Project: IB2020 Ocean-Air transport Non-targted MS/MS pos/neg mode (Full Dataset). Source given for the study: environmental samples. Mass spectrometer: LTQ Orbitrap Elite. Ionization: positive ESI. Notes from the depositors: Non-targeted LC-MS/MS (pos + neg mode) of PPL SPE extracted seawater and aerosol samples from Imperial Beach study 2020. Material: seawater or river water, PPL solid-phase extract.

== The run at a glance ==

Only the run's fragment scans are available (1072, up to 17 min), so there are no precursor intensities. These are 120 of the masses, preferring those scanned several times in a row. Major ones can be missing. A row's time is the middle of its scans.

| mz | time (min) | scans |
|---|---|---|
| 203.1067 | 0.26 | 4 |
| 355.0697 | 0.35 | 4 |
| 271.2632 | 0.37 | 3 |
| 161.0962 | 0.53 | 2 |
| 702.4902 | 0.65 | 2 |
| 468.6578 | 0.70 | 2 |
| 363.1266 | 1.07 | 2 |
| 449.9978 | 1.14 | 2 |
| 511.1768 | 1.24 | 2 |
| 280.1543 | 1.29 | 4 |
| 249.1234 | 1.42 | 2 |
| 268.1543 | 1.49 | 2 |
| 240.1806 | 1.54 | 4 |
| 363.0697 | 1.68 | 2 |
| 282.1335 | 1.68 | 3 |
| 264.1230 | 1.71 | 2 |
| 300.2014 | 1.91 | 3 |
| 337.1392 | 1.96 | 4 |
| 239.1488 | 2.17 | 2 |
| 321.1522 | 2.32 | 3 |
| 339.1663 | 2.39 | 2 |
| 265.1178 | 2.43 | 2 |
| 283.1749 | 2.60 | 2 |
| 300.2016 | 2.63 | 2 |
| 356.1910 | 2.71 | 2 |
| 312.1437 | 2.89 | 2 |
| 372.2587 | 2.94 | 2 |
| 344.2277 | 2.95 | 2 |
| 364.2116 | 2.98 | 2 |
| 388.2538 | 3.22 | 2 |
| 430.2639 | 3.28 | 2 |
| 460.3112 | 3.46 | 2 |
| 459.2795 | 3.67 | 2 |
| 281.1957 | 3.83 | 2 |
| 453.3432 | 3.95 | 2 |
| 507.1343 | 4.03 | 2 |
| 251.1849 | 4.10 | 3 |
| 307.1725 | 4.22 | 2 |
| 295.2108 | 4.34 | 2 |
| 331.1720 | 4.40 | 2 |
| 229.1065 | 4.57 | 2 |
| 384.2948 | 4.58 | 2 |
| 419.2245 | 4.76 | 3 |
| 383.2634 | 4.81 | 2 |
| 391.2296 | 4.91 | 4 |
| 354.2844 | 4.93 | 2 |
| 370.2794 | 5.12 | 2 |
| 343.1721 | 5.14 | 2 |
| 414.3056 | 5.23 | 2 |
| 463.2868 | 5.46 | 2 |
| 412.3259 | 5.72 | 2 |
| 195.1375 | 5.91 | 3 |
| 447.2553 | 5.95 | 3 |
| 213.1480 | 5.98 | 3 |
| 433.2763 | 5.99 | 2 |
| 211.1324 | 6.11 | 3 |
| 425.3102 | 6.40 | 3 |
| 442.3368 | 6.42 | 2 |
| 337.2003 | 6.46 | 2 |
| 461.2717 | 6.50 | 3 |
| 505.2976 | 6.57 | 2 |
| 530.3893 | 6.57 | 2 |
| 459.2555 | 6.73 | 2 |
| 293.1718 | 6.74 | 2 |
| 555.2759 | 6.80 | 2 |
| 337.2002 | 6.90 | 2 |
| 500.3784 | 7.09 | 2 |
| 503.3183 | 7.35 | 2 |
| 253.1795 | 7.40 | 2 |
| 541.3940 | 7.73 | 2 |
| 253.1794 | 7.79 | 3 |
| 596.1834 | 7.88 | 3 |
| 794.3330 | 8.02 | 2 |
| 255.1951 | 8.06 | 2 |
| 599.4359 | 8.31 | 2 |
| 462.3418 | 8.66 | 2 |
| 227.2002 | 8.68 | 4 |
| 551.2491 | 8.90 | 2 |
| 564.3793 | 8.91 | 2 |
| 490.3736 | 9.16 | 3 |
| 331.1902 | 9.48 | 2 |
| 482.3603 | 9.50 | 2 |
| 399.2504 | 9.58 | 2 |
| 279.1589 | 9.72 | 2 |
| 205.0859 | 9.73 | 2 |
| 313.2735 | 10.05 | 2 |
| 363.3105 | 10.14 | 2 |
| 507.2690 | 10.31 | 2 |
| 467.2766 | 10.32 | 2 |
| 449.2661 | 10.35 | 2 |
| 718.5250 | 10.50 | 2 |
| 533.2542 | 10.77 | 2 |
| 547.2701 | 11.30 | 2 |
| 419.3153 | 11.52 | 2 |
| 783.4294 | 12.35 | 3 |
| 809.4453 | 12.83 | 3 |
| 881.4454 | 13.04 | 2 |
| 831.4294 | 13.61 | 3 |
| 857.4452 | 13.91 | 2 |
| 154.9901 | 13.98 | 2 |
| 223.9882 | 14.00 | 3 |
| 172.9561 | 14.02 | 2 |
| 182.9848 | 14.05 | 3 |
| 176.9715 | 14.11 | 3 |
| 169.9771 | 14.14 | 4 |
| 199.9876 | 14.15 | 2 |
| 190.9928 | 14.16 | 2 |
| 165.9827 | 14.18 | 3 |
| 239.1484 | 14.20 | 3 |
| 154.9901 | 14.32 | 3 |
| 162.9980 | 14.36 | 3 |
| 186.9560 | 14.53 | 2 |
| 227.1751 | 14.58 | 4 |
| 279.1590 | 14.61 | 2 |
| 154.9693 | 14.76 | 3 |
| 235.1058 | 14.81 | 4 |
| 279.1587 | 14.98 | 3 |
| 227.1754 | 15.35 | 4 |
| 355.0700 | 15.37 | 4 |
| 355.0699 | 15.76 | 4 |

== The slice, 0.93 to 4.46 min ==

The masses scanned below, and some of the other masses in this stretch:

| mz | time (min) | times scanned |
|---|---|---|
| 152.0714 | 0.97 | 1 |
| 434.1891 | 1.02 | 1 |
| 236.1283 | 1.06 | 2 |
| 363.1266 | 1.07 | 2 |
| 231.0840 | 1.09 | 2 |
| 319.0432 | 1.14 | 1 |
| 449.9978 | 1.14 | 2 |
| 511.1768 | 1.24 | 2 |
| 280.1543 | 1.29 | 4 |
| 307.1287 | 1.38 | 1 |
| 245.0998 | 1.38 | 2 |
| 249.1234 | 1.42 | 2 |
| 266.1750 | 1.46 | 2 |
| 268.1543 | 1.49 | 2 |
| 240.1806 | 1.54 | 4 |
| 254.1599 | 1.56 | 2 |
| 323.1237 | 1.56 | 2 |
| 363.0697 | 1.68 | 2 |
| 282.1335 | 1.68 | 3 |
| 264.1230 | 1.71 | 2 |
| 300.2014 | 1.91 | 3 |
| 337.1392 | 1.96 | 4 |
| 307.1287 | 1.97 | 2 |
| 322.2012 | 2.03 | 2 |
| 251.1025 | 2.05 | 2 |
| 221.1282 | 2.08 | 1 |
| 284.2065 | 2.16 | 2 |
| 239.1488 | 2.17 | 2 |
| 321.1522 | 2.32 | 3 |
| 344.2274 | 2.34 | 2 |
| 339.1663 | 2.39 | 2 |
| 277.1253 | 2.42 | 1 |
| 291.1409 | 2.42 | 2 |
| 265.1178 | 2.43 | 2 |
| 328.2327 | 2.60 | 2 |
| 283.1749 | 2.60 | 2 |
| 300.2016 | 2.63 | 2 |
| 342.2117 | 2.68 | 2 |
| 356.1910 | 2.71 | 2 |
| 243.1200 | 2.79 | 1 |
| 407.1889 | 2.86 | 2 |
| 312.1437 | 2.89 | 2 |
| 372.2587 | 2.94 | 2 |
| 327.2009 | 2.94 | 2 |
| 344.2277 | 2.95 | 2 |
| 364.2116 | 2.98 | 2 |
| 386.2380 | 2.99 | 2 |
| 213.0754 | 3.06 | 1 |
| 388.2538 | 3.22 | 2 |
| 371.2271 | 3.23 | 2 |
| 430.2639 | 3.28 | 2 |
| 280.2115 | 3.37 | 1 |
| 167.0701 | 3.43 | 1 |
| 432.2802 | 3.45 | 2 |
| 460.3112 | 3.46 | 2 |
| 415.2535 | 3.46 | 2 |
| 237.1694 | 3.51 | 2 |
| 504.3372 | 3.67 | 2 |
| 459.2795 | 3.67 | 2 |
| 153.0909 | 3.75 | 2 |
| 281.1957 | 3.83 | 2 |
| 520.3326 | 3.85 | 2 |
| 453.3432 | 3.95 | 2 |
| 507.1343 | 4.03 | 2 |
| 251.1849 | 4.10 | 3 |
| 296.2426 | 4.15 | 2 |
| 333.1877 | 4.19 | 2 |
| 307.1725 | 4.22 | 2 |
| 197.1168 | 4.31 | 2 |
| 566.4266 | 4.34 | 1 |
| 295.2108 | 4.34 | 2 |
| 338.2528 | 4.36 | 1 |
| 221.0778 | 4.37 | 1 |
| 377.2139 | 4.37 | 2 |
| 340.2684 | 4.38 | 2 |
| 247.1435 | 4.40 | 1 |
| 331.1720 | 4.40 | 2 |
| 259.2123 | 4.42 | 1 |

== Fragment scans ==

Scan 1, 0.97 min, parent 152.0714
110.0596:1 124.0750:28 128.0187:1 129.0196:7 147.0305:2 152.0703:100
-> Neutral losses: CO to 124.0750. Fragments with one fitting formula: 124.0750 C7H10NO+.

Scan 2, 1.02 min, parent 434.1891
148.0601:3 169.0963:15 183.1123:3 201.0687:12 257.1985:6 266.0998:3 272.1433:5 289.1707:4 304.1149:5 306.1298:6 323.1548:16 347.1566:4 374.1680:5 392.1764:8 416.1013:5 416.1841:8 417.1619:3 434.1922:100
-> Neutral losses: NH3 to 417.1619, C2H2O to 392.1764. Fragments with one fitting formula: 169.0963 C8H13N2O2+, 148.0601 C5H10NO4+.

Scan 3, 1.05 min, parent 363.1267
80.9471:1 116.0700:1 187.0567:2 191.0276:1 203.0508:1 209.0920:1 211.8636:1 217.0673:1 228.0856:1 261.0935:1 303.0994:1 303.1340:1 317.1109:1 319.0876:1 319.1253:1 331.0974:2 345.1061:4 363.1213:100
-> Neutral losses: C6H10O4 to 217.0673. Fragments with one fitting formula: 116.0700 C5H10NO2+.

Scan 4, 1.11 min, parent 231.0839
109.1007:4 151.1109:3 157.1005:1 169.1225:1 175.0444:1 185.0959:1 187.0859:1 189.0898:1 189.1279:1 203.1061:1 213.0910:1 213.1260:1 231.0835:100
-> Composition C8H16NaO6+; not identified further. Another ion of the same compound would help confirm this.

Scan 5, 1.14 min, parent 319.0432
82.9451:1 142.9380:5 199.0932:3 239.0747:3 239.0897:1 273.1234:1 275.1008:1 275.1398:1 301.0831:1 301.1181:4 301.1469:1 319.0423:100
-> Tentative composition C11H12KN4O5+. Another ion of the same compound would help confirm this.

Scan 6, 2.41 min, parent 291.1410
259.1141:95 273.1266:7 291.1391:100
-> Neutral losses: CH4O to 259.1141. Candidate ion formulas, none certain: C17H23O2S+ 0.83.

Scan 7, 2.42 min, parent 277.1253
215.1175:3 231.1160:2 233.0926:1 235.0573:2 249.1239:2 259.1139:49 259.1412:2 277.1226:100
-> Neutral losses: H2O to 259.1139. Candidate ion formulas, none certain: C16H21O2S+ 0.51. If right, neutral C16H20O2S, [M+H]+.

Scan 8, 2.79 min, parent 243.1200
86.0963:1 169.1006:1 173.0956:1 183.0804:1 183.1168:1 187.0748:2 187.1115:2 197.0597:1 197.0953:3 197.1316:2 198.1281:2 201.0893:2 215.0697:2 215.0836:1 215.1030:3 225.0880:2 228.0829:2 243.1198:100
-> Fragments with one fitting formula: 169.1006 C13H13+, 86.0963 C5H12N+. Possible markers: 86.0963 (leucine or isoleucine immonium).

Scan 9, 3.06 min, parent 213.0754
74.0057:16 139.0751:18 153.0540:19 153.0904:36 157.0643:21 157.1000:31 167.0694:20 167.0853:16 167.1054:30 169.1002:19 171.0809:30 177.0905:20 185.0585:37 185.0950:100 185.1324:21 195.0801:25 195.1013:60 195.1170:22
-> Neutral losses: CH2O2 to 167.0694, C2H4O2 to 153.0540, C2H2O3 to 139.0751. Fragments with one fitting formula: 153.0904 C9H13O2+, 153.0540 C8H9O3+, 139.0751 C8H11O2+.

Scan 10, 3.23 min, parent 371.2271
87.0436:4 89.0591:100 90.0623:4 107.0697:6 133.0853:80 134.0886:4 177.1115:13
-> Composition C16H35O9+; not identified further. Class: Organooxygen compounds.
Peaks:
- 89.0591 = C4H9O2+
- 107.0697 = C4H11O3+
- 133.0853 = C6H13O3+
- 177.1115 = C8H17O4+

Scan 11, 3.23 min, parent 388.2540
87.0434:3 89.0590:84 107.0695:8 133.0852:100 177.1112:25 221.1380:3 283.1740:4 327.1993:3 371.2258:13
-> Likely Octaethylene glycol, OCCOCCOCCOCCOCCOCCOCCOCCO (C16H34O9, [M+NH4]+). Class: Organooxygen compounds.
Peaks:
- 89.0590 = C4H9O2+
- 107.0695 = C4H11O3+
- 133.0852 = C6H13O3+
- 177.1112 = C8H17O4+
- 371.2258 = C16H35O9+ loss of NH3
Chance of each structure for C16H34O9 [M+NH4]+:
- 89% Octaethylene glycol, OCCOCCOCCOCCOCCOCCOCCOCCO
- 11% something else

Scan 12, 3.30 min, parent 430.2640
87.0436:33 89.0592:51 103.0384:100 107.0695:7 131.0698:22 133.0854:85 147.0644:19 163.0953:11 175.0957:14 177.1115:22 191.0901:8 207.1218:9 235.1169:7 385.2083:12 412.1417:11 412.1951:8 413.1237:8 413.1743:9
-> C18H40NO10+; most likely C18H36O10 as [M+NH4]+. No structure assigned.
Peaks:
- 87.0436 = C4H7O2+
- 89.0592 = C4H9O2+
- 103.0384 = C4H7O3+
- 107.0695 = C4H11O3+
- 131.0698 = C6H11O3+
- 133.0854 = C6H13O3+
- 147.0644 = C6H11O4+
- 163.0953 = C7H15O4+
- 175.0957 = C8H15O4+
- 177.1115 = C8H17O4+
- 191.0901 = C8H15O5+
- 207.1218 = C9H19O5+
- 235.1169 = C10H19O6+
Chance of each structure for C18H36O10 [M+NH4]+:
- 35% CCOC(=O)COCCOCCOCCOCCOCCOCCOCCO
- 13% COC(=O)CCOCCOCCOCCOCCOCCOCCOCCO
- 52% something else

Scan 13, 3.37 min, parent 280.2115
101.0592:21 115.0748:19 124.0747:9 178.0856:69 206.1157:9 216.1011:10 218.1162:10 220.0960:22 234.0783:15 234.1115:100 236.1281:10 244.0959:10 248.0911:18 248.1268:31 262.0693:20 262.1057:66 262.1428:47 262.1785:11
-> Tentative composition C13H30NO5+. This spectrum alone may not be enough to confirm it.

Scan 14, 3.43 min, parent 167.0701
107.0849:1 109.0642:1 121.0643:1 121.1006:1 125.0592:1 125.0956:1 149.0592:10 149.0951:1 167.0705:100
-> C9H11O3+; most likely C9H10O3 as [M+H]+. No structure assigned. This scan alone may not settle the call.
Peaks:
- 109.0642 = C7H9O+ loss of C2H2O2
- 121.0643 = C8H9O+ loss of CH2O2
- 125.0592 = C7H9O2+ loss of C2H2O
- 149.0592 = C9H9O2+ loss of H2O
- 167.0705 = C9H11O3+ precursor

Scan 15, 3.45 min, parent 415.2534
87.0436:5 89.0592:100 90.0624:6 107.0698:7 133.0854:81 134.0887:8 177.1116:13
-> Level 3: C18H38O10 | [M+H]+ | Nonaethylene glycol or isomer | OCCOCCOCCOCCOCCOCCOCCOCCOCCO. Belongs to Organooxygen compounds.
Peaks:
- 87.0436 = C4H7O2+
- 89.0592 = C4H9O2+
- 107.0698 = C4H11O3+
- 133.0854 = C6H13O3+
- 177.1116 = C8H17O4+

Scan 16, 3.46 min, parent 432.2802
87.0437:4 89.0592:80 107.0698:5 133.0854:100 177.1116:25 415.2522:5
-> Appears at about the same time as scan 15, and the two masses fit one molecule, C18H38O10, as [M+H]+ there and [M+NH4]+ here. Likely Nonaethylene glycol, OCCOCCOCCOCCOCCOCCOCCOCCOCCO (C18H38O10, [M+NH4]+). Class: Organooxygen compounds.
Peaks:
- 87.0437 = C4H7O2+
- 89.0592 = C4H9O2+
- 107.0698 = C4H11O3+
- 133.0854 = C6H13O3+
- 177.1116 = C8H17O4+
- 415.2522 = C18H39O10+ loss of NH3
Chance of each structure for C18H38O10 [M+NH4]+:
- 88% Nonaethylene glycol, OCCOCCOCCOCCOCCOCCOCCOCCOCCO
- 12% something else

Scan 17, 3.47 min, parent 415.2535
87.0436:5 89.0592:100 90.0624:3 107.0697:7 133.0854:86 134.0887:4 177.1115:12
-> Appears at about the same time as scan 16, and the two masses fit one molecule, C18H38O10, as [M+NH4]+ there and [M+H]+ here. Level 3: C18H38O10 | [M+H]+ | Nonaethylene glycol or isomer | OCCOCCOCCOCCOCCOCCOCCOCCOCCO. Belongs to Organooxygen compounds.
Peaks:
- 87.0436 = C4H7O2+
- 89.0592 = C4H9O2+
- 107.0697 = C4H11O3+
- 133.0854 = C6H13O3+
- 177.1115 = C8H17O4+

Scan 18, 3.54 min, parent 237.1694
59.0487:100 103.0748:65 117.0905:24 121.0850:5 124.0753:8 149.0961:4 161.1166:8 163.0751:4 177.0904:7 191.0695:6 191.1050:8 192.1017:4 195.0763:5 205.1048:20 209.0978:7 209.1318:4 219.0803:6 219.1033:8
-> C11H25O5+; most likely C11H24O5 as [M+H]+. No structure assigned. Class: Organooxygen compounds.
Peaks:
- 59.0487 = C3H7O+
- 103.0748 = C5H11O2+
- 117.0905 = C6H13O2+
- 121.0850 = C5H13O3+
- 149.0961 = C10H13O+
- 161.1166 = C8H17O3+ loss of C3H8O2

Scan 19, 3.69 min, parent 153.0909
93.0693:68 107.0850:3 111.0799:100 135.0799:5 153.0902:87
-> Composition C9H13O2+; not identified further.
Peaks:
- 93.0693 = C7H9+ loss of C2H4O2
- 111.0799 = C7H11O+ loss of C2H2O
- 135.0799 = C9H11O+ loss of H2O
- 153.0902 = C9H13O2+ precursor

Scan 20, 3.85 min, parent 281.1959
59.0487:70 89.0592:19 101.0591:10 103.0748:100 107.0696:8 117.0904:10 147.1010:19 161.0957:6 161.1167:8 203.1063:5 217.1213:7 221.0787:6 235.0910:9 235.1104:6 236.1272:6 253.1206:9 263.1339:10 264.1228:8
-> C13H29O6+; most likely C13H28O6 as [M+H]+. No structure assigned. Class: Organooxygen compounds.
Peaks:
- 59.0487 = C3H7O+
- 89.0592 = C4H9O2+
- 101.0591 = C5H9O2+
- 103.0748 = C5H11O2+
- 107.0696 = C4H11O3+
- 117.0904 = C6H13O2+
- 147.1010 = C7H15O3+
- 161.1167 = C8H17O3+

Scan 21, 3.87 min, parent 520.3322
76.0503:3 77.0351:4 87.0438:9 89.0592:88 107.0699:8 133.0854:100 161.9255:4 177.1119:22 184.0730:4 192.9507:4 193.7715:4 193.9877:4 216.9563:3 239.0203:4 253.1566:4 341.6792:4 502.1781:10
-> Best structure, with high confidence: undecaethylene glycol, OCCOCCOCCOCCOCCOCCOCCOCCOCCOCCOCCO (C22H46O12, [M+NH4]+). Class: Organooxygen compounds.
Peaks:
- 87.0438 = C4H7O2+
- 89.0592 = C4H9O2+
- 107.0699 = C4H11O3+
- 133.0854 = C6H13O3+
- 177.1119 = C8H17O4+
Chance of each structure for C22H46O12 [M+NH4]+:
- 93% undecaethylene glycol, OCCOCCOCCOCCOCCOCCOCCOCCOCCOCCOCCO
- 7% something else

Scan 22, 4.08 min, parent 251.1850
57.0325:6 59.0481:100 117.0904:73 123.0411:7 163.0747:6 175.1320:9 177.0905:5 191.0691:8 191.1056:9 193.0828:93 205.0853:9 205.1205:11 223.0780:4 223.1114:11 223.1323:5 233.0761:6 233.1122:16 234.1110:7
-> C12H27O5+; most likely C12H26O5 as [M+H]+. No structure assigned. Class: Organooxygen compounds.
Peaks:
- 57.0325 = C3H5O+
- 59.0481 = C3H7O+
- 117.0904 = C6H13O2+
- 175.1320 = C9H19O3+ loss of C3H8O2
Chance of each structure for C12H26O5 [M+H]+:
- 26% Tetrapropylene glycol, CC(O)COC(C)COC(C)COC(C)CO
- 11% CC(O)COCC(C)OC(C)COCC(C)O
- 63% something else

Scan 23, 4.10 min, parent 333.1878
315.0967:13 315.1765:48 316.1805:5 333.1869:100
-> C14H30NaO7+; most likely C14H30O7 as [M+Na]+. No structure assigned. Class: Organooxygen compounds. Another ion of the same compound would help confirm this.
Peaks:
- 315.1765 = C14H28NaO6+ loss of H2O
- 333.1869 = C14H30NaO7+ precursor

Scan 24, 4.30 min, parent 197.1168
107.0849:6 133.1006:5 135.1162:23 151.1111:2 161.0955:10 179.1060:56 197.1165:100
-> C11H16O3, seen as [M+H]+. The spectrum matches Loliolide, CC1(C)CC(O)CC2(C)OC(=O)C=C12 (MSI level 2). A positional isomer or stereoisomer could give the same spectrum. Compound class: Organoheterocyclic compounds / Benzofurans.
Peaks:
- 107.0849 = C8H11+ loss of C3H6O3
- 133.1006 = C10H13+ loss of CH2O2 + H2O
- 135.1162 = C10H15+ loss of CH2O3
- 151.1111 = C10H15O+ loss of CH2O2
- 161.0955 = C11H13O+ loss of 2 H2O
- 179.1060 = C11H15O2+ loss of H2O
- 197.1165 = C11H17O3+ precursor

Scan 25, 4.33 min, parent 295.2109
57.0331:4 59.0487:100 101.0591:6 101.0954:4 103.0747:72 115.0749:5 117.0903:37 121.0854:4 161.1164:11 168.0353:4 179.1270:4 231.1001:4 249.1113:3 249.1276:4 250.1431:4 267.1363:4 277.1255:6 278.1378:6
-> C14H31O6+; most likely C14H30O6 as [M+H]+. No structure assigned. Class: Organooxygen compounds.
Peaks:
- 59.0487 = C3H7O+
- 101.0591 = C5H9O2+
- 103.0747 = C5H11O2+
- 115.0749 = C6H11O2+
- 117.0903 = C6H13O2+
- 161.1164 = C8H17O3+
- 179.1270 = C8H19O4+

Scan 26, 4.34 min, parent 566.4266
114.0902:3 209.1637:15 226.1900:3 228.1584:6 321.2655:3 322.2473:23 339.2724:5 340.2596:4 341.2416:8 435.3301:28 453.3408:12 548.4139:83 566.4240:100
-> C30H56N5O5+; most likely C30H55N5O5 as [M+H]+. No structure assigned.
Peaks:
- 114.0902 = C6H12NO+
- 209.1637 = C12H21N2O+
- 228.1584 = C12H22NO3+
- 322.2473 = C18H32N3O2+
- 341.2416 = C18H33N2O4+
- 435.3301 = C24H43N4O3+
- 453.3408 = C24H45N4O4+
- 548.4139 = C30H54N5O4+ loss of H2O
- 566.4240 = C30H56N5O5+ precursor
Chance of each structure for C30H55N5O5 [M+H]+:
- 45% O=C1CCCCCNC(=O)CCCCCNC(=O)CCCCCNC(=O)CCCCCNC(=O)CCCCCN1
- 55% something else

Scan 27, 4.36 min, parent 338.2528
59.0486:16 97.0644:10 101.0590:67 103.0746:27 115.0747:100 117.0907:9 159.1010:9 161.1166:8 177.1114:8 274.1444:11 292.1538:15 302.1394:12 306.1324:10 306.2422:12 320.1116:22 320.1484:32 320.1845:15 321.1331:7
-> Fragments with one fitting formula: 161.1166 C8H17O3+, 117.0907 C6H13O2+, 115.0747 C6H11O2+, 103.0746 C5H11O2+, 101.0590 C5H9O2+, 97.0644 C6H9O+, 59.0486 C3H7O+.

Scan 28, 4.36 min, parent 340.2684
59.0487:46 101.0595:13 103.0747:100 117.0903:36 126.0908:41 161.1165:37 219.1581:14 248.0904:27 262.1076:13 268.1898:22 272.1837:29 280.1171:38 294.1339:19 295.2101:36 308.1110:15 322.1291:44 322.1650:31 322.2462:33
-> Neutral losses: C2H7N to 295.2101. Fragments with one fitting formula: 126.0908 C7H12NO+, 117.0903 C6H13O2+, 103.0747 C5H11O2+, 101.0595 C5H9O2+, 59.0487 C3H7O+.

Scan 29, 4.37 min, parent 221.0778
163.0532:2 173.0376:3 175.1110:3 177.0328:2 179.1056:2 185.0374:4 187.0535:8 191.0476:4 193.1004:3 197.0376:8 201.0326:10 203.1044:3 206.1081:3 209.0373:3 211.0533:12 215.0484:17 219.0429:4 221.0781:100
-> Unknown.

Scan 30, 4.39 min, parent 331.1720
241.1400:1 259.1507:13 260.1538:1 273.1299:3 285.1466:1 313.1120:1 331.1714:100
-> Tentative composition C14H28NaO7+. This scan alone may not settle the call.
Peaks:
- 241.1400 = C11H22NaO4+ loss of C3H6O3
- 259.1507 = C11H24NaO5+ loss of C3H4O2
- 273.1299 = C11H22NaO6+ loss of C3H6O
- 331.1714 = C14H28NaO7+ precursor

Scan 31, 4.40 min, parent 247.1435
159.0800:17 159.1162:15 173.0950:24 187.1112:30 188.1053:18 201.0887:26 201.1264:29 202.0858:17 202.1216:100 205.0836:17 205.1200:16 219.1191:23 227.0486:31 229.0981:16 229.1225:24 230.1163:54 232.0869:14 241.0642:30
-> Neutral losses: NH3 to 230.1163, CH3NO to 202.1216, C2H7N to 202.0858. Fragments with one fitting formula: 159.1162 C12H15+.

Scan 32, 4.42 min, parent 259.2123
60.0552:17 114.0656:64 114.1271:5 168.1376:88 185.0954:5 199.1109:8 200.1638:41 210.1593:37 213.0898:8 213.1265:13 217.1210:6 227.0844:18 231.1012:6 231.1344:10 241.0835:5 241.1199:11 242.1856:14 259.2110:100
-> C12H27N4O2+; most likely C12H26N4O2 as [M+H]+. No structure assigned. Class: Carboxylic acids and derivatives.
Peaks:
- 114.0656 = C4H8N3O+
- 114.1271 = C7H16N+
- 168.1376 = C10H18NO+ loss of C2H9N3O
- 200.1638 = C11H22NO2+ loss of CH5N3
- 210.1593 = C11H20N3O+
- 242.1856 = C12H24N3O2+ loss of NH3
- 259.2110 = C12H27N4O2+ precursor

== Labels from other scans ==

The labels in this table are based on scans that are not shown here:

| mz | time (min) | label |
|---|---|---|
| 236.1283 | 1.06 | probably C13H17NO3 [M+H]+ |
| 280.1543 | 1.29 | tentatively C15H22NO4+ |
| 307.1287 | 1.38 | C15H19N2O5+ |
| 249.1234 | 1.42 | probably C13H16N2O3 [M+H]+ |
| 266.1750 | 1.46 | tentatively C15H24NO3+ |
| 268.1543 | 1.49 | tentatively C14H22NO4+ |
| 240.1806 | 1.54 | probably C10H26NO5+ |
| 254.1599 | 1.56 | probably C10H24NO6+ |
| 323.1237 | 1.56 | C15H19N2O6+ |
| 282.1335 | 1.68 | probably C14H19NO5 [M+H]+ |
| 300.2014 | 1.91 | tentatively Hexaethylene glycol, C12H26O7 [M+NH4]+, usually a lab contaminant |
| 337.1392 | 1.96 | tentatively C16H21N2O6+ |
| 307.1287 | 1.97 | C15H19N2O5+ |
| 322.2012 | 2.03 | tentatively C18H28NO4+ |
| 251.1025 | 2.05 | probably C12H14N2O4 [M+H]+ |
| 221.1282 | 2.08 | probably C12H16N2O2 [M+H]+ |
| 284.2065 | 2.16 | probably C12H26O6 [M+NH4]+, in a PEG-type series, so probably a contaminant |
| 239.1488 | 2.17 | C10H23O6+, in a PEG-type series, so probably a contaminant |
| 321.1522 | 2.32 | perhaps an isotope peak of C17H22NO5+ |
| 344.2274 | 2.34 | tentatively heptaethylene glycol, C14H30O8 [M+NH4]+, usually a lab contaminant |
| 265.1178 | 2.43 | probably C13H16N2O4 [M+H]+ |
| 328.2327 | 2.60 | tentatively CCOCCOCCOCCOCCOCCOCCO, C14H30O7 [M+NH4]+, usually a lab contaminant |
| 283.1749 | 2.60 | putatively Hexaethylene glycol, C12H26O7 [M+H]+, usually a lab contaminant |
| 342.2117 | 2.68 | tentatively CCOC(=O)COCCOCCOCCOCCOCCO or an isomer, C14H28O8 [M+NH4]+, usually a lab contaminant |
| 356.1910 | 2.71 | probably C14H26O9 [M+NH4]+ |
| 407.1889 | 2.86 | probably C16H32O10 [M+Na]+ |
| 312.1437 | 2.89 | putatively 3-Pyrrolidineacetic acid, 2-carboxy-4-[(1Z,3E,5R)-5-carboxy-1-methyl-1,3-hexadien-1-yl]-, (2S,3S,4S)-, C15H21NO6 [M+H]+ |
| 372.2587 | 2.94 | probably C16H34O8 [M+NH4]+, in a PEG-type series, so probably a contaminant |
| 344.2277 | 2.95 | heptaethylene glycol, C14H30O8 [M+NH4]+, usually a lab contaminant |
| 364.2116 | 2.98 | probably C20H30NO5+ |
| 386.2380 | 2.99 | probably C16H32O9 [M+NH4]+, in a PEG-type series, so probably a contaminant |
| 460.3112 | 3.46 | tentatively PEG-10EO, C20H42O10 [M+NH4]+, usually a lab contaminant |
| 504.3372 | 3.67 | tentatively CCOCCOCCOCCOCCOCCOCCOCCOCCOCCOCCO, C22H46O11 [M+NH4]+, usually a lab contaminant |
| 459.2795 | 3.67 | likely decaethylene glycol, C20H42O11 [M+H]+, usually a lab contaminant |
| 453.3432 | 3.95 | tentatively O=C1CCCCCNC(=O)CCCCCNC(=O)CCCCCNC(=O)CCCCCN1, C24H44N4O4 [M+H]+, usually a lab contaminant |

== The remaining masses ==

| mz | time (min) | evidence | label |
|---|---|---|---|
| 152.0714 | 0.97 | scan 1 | unknown |
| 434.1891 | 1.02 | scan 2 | unknown |
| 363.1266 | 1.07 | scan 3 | unknown |
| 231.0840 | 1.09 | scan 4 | probably C8H16NaO6+ |
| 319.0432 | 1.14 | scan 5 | tentatively C11H12KN4O5+ |
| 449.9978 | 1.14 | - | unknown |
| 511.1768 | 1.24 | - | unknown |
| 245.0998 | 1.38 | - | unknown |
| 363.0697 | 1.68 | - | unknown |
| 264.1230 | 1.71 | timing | probably [M+H-H2O]+ of the molecule that gives 282.1335 (C14H19NO5) |
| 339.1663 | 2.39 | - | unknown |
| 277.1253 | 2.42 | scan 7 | unknown |
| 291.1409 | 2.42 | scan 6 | unknown |
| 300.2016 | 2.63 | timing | probably [M+NH4]+ of the molecule that gives 283.1749 (putatively Hexaethylene glycol), usually a lab contaminant |
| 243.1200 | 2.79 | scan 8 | unknown |
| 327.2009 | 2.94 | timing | probably [M+H]+ of the molecule that gives 344.2277 (heptaethylene glycol), usually a lab contaminant |
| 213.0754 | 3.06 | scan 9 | unknown |
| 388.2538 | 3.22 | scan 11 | likely Octaethylene glycol, C16H34O9 [M+NH4]+, usually a lab contaminant |
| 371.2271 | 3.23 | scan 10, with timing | probably [M+H]+ of the molecule that gives 388.2538 (likely Octaethylene glycol), usually a lab contaminant |
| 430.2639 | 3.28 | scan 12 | probably C18H36O10 [M+NH4]+, in a PEG-type series, so probably a contaminant |
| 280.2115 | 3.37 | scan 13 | tentatively C13H30NO5+ |
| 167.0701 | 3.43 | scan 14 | probably C9H10O3 [M+H]+ |
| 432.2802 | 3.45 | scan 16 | likely Nonaethylene glycol, C18H38O10 [M+NH4]+, usually a lab contaminant |
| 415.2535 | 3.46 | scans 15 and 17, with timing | probably [M+H]+ of the molecule that gives 432.2802 (likely Nonaethylene glycol), usually a lab contaminant |
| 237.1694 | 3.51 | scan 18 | probably C11H24O5 [M+H]+ |
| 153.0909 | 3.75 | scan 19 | C9H13O2+ |
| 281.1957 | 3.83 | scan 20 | probably C13H28O6 [M+H]+ |
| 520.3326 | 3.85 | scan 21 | undecaethylene glycol, C22H46O12 [M+NH4]+, usually a lab contaminant |
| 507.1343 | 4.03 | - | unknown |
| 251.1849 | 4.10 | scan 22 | probably C12H26O5 [M+H]+ |
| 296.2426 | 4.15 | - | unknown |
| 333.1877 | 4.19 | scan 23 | probably C14H30O7 [M+Na]+ |
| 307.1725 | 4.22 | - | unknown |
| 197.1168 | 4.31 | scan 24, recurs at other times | putatively Loliolide, C11H16O3 [M+H]+ (perhaps background, or a peak's tail) |
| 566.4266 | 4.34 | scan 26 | probably C30H55N5O5 [M+H]+ |
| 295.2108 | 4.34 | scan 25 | probably C14H30O6 [M+H]+ |
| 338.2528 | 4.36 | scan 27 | unknown |
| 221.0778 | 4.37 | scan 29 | unknown |
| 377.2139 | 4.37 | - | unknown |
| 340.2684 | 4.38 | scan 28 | unknown |
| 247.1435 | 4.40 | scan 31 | unknown |
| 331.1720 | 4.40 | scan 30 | tentatively C14H28NaO7+ |
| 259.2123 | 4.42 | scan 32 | probably C12H26N4O2 [M+H]+ |

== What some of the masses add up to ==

- At 1.68 min, 2 masses probably come from one molecule, C14H19NO5: 282.1335 [M+H]+ and 264.1230 [M+H-H2O]+.
- At 2.60 min, 2 masses probably come from one molecule, putatively Hexaethylene glycol (C12H26O7), usually a lab contaminant: 283.1749 [M+H]+ and 300.2016 [M+NH4]+.
- At 2.95 min, 2 masses probably come from one molecule, heptaethylene glycol (C14H30O8), usually a lab contaminant: 344.2277 [M+NH4]+ and 327.2009 [M+H]+.
- At 3.22 min, 2 masses probably come from one molecule, likely Octaethylene glycol (C16H34O9), usually a lab contaminant: 388.2538 [M+NH4]+ and 371.2271 [M+H]+.
- At 3.45 min, 2 masses probably come from one molecule, likely Nonaethylene glycol (C18H38O10), usually a lab contaminant: 432.2802 [M+NH4]+ and 415.2535 [M+H]+.